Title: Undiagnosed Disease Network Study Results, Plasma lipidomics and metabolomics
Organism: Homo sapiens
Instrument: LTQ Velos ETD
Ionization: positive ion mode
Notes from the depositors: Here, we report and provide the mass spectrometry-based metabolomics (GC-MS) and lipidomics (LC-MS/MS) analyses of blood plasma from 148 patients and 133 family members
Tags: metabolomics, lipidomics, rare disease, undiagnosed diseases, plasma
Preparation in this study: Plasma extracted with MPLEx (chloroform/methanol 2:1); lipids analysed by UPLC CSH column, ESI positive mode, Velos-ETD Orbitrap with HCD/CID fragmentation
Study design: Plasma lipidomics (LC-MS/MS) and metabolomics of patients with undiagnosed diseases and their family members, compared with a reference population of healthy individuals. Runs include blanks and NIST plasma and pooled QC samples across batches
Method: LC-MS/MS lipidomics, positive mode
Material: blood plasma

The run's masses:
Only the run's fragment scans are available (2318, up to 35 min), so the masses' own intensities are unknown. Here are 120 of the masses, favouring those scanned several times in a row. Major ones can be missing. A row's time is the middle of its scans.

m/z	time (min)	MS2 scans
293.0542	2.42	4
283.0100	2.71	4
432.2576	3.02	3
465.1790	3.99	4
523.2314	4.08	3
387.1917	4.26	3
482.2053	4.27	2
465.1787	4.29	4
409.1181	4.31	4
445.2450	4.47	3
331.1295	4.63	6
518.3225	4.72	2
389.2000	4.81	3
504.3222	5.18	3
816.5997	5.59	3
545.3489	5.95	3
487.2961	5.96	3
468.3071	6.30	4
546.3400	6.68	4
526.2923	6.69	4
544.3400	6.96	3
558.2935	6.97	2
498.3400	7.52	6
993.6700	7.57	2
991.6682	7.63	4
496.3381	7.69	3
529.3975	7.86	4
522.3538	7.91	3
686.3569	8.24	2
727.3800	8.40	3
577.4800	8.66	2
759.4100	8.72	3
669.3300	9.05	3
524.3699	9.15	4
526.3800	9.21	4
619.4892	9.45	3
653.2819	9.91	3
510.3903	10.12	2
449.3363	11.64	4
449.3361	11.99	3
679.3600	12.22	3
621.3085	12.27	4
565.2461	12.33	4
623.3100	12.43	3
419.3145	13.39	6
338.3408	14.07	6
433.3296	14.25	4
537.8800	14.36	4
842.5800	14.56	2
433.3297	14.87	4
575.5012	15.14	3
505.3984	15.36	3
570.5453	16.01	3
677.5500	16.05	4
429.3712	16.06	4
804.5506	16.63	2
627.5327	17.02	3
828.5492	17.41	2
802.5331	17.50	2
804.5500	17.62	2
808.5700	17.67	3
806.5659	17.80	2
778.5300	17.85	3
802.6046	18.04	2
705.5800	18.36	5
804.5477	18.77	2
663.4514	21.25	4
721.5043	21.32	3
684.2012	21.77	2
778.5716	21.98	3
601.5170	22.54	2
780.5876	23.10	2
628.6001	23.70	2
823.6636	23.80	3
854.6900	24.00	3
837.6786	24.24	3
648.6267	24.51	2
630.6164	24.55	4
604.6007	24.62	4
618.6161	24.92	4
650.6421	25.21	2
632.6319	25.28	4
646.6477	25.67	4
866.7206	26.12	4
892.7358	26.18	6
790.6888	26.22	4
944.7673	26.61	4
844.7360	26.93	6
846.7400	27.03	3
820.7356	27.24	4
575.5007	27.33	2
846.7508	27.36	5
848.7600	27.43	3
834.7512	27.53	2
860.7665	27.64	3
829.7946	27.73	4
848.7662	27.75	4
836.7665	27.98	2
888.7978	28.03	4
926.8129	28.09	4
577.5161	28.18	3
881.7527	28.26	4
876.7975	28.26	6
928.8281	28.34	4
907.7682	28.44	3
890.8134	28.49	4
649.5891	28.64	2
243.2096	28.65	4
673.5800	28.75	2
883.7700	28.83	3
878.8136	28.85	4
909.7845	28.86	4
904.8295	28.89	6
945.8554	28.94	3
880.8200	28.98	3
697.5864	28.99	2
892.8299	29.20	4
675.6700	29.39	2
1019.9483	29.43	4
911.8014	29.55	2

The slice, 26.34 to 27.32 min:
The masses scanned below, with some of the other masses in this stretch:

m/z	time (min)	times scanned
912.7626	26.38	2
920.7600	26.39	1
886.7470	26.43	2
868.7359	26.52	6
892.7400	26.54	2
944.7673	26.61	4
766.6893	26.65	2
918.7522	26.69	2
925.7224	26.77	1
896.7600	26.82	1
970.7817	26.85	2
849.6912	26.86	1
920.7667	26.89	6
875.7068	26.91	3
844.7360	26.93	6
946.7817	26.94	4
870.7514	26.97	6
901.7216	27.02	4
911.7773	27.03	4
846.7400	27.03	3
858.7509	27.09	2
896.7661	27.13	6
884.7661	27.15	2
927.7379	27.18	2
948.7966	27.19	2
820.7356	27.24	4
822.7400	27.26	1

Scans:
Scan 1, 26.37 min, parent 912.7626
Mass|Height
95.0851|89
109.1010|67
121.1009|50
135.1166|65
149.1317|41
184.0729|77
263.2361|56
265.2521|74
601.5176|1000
Ion formula probably C57H102NO7+.
Peaks:
  95.0851 C7H11+
  109.1010 C8H13+
  121.1009 C9H13+
  135.1166 C10H15+
  149.1317 C11H17+
  263.2361 C18H31O+
  265.2521 C18H33O+
  601.5176 C39H69O4+

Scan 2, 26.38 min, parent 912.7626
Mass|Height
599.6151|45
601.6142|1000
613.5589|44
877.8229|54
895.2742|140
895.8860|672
Ion formula probably C57H102NO7+. A better scan would help confirm this.

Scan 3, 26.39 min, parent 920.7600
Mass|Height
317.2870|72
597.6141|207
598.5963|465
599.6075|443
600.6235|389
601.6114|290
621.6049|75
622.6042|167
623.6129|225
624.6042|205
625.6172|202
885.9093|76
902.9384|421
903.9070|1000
Ion formula probably C59H100NO6+. The selected precursor is its M+2 isotope peak.

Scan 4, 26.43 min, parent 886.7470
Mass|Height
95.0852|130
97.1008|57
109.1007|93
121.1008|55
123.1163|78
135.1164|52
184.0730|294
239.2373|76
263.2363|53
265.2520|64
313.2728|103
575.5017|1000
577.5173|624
C55H100NO7+; most likely C55H96O7 as [M+NH4]+. No structure assigned. Likely class: Glycerolipids.
Peaks:
  95.0852 C7H11+
  97.1008 C7H13+
  109.1007 C8H13+
  121.1008 C9H13+
  123.1163 C9H15+
  135.1164 C10H15+
  239.2373 C16H31O+
  263.2363 C18H31O+
  265.2520 C18H33O+
  313.2728 C19H37O3+
  575.5017 C37H67O4+
  577.5173 C37H69O4+

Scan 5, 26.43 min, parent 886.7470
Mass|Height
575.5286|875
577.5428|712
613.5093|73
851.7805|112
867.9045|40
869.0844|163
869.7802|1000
Ion formula probably C55H100NO7+. A better scan would help confirm this.

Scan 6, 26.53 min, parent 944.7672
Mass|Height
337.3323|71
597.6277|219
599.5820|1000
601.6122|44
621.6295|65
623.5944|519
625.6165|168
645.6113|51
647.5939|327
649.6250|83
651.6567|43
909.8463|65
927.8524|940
Ion formula probably C61H102NO6+.
Peaks:
  621.6295 C45H81+
  623.5944 C40H79O4+
  625.6165 C43H79NO+•
  647.5939 C42H79O4+
  649.6250 C46H81O+

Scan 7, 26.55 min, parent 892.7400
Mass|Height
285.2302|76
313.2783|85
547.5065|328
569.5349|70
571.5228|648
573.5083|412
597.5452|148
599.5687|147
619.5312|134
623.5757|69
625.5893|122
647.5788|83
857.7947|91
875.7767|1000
Ion formula probably C57H98NO6+. A better scan would help confirm this.
Peaks:
  547.5065 C36H67O3+
  571.5228 C42H67+
  573.5083 C34H69O6+
  597.5452 C37H73O5+
  619.5312 C42H69NO2+•
  623.5757 C43H75O2+
  625.5893 C43H77O2+

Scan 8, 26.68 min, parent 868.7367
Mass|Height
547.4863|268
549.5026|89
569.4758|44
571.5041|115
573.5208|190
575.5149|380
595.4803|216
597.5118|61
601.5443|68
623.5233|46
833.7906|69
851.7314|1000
Ion formula probably C55H98NO6+. A better scan would help confirm this.
Peaks:
  547.4863 C39H63O+
  549.5026 C39H65O+
  569.4758 C34H65O6+
  573.5208 C38H69O3+
  575.5149 C41H67O+
  595.4803 C35H65NO6+•
  623.5233 C38H71O6+
  851.7314 C55H97NO5+•

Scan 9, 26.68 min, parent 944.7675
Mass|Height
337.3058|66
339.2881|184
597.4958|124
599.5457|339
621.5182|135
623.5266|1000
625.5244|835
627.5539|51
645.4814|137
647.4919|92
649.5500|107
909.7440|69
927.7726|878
Ion formula probably C61H102NO6+.
Peaks:
  339.2881 C21H39O3+
  623.5266 C41H69NO3+•
  627.5539 C38H75O6+

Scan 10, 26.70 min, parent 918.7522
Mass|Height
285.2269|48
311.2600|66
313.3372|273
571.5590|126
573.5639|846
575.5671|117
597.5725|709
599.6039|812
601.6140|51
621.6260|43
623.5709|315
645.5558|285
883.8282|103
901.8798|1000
Ion formula probably C59H100NO6+.

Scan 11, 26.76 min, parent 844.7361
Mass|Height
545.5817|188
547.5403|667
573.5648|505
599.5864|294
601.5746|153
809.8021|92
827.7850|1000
Ion formula probably C53H98NO6+.

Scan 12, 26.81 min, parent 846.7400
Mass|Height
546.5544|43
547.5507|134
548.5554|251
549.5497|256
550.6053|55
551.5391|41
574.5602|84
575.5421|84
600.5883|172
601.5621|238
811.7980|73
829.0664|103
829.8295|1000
Ion formula probably C53H98NO6+. The selected precursor is its M+2 isotope peak.

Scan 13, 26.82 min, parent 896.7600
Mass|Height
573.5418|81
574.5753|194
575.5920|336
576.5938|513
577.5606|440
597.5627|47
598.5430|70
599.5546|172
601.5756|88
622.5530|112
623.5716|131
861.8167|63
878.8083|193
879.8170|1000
Ion formula probably C57H100NO6+. The selected precursor is its M+2 isotope peak.

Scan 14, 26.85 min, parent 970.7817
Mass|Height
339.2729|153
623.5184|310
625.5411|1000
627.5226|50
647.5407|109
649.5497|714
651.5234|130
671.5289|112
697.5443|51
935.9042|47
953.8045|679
Ion formula probably C63H104NO6+.

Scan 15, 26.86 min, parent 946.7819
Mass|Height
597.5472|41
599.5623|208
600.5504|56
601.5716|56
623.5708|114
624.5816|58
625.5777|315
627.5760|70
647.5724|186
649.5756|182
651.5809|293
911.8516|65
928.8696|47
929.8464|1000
Ion formula probably C61H104NO6+.
Peaks:
  599.5623 C40H73NO2+•
  600.5504 C43H70N+
  601.5716 C44H73+
  647.5724 C45H75O2+
  649.5756 C41H77O5+

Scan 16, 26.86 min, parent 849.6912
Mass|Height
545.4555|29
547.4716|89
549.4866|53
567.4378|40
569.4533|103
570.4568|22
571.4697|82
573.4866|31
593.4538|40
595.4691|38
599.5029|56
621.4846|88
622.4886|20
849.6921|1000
Ion formula probably C53H94NaO6+.
Peaks:
  545.4555 C35H61O4+
  547.4716 C35H63O4+
  549.4866 C35H65O4+
  573.4866 C37H65O4+
  593.4538 C37H62NaO4+
  599.5029 C39H67O4+
  621.4846 C39H66NaO4+
  849.6921 precursor

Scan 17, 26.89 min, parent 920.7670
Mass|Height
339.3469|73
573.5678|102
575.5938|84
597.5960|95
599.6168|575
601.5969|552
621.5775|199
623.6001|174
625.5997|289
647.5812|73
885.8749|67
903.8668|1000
Ion formula probably C59H102NO6+.

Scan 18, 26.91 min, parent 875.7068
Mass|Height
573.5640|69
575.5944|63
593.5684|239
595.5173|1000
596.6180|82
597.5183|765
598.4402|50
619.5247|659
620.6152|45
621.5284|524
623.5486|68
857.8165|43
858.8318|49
Ion formula probably C55H96NaO6+.
Peaks:
  597.5183 C38H70NaO3+
  619.5247 C37H72NaO5+

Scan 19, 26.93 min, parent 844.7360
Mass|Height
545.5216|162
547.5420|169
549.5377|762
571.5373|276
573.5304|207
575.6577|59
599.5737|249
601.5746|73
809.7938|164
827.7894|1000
Ion formula probably C53H98NO6+.

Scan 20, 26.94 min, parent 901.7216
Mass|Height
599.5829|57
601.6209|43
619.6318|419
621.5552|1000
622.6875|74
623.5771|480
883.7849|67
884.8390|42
C57H98NaO6+; most likely C57H98O6 as [M+Na]+. No structure assigned. A better scan would help confirm this.
Peaks:
  621.5552 C41H74NaO2+
  623.5771 C43H75O2+

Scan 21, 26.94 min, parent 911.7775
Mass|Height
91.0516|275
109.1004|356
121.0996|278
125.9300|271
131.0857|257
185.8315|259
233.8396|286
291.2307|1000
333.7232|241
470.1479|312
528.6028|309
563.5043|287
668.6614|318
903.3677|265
Ion formula probably C57H103N2O6+. Another ion of the same compound would help confirm this.

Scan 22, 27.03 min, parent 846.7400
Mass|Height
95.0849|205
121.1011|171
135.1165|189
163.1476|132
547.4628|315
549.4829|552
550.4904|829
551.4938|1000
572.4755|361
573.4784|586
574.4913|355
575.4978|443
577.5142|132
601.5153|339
Ion formula probably C53H98NO6+. The selected precursor is its M+2 isotope peak.

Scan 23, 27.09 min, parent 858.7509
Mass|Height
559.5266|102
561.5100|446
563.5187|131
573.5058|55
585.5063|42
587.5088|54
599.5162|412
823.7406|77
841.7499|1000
Ion formula probably C54H100NO6+.
Peaks:
  559.5266 C34H71O5+
  573.5058 C34H69O6+
  585.5063 C35H69O6+
  841.7499 C54H99NO5+•

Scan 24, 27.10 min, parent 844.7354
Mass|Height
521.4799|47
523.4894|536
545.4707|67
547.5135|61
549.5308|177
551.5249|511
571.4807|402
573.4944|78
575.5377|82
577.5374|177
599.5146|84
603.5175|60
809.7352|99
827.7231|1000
Ion formula probably C53H98NO6+.

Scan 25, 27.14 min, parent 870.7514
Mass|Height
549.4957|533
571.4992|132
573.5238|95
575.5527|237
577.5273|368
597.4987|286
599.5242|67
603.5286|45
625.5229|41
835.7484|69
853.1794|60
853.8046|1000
Ion formula probably C55H100NO6+.

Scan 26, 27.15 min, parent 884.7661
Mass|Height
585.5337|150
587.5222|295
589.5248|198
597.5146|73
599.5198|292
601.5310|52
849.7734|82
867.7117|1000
Composition C56H102NO6+; not identified further. Much of the strong signal is not assigned to this ion.

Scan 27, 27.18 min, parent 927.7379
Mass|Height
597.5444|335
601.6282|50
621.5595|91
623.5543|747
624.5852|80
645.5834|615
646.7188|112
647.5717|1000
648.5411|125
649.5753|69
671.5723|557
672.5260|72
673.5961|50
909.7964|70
C59H100NaO6+; most likely C59H100O6 as [M+Na]+. No structure assigned. Likely class: Glycerolipids. A better scan would help confirm this.
Peaks:
  597.5444 C37H73O5+
  601.6282 C42H81O+
  621.5595 C43H73O2+
  648.5411 C42H73NaO3+•

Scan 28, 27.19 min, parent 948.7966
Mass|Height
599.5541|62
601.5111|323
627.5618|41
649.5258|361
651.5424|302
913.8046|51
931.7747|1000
Ion formula probably C61H106NO6+.
Peaks:
  599.5541 C44H71+
  649.5258 C39H71NO6+•
  651.5424 C39H73NO6+•
  931.7747 C61H103O6+ loss of NH3

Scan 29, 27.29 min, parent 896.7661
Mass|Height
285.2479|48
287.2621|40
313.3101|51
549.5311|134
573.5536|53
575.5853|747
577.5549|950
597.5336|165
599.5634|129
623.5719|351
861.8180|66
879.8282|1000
Ion formula probably C57H102NO6+.

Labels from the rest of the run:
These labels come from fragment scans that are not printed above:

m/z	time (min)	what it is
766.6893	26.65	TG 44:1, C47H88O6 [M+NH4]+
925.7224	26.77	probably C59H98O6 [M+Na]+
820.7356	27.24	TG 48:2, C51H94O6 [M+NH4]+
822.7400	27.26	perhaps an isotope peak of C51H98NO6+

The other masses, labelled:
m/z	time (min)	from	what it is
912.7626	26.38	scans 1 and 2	tentatively C57H102NO7+
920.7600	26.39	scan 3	perhaps an isotope peak of C59H100NO6+
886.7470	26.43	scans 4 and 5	probably C55H96O7 [M+NH4]+
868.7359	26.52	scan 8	tentatively C55H98NO6+
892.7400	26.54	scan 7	tentatively C57H98NO6+
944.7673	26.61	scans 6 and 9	tentatively C61H102NO6+
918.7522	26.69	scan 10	tentatively C59H100NO6+
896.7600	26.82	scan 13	perhaps an isotope peak of C57H100NO6+
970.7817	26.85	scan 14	tentatively C63H104NO6+
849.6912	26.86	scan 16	tentatively C53H94NaO6+
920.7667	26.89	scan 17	tentatively C59H102NO6+
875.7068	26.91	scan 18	tentatively C55H96NaO6+
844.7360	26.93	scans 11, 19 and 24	tentatively C53H98NO6+
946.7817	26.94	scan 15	tentatively C61H104NO6+
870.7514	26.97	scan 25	tentatively C55H100NO6+
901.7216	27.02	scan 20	probably C57H98O6 [M+Na]+
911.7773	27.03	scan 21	tentatively C57H103N2O6+
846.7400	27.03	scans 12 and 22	perhaps an isotope peak of C53H98NO6+
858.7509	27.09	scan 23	tentatively C54H100NO6+
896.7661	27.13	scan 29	tentatively C57H102NO6+
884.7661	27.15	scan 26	probably C56H102NO6+ (the spectrum may be mixed)
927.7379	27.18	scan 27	probably C59H100O6 [M+Na]+
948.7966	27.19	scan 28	tentatively C61H106NO6+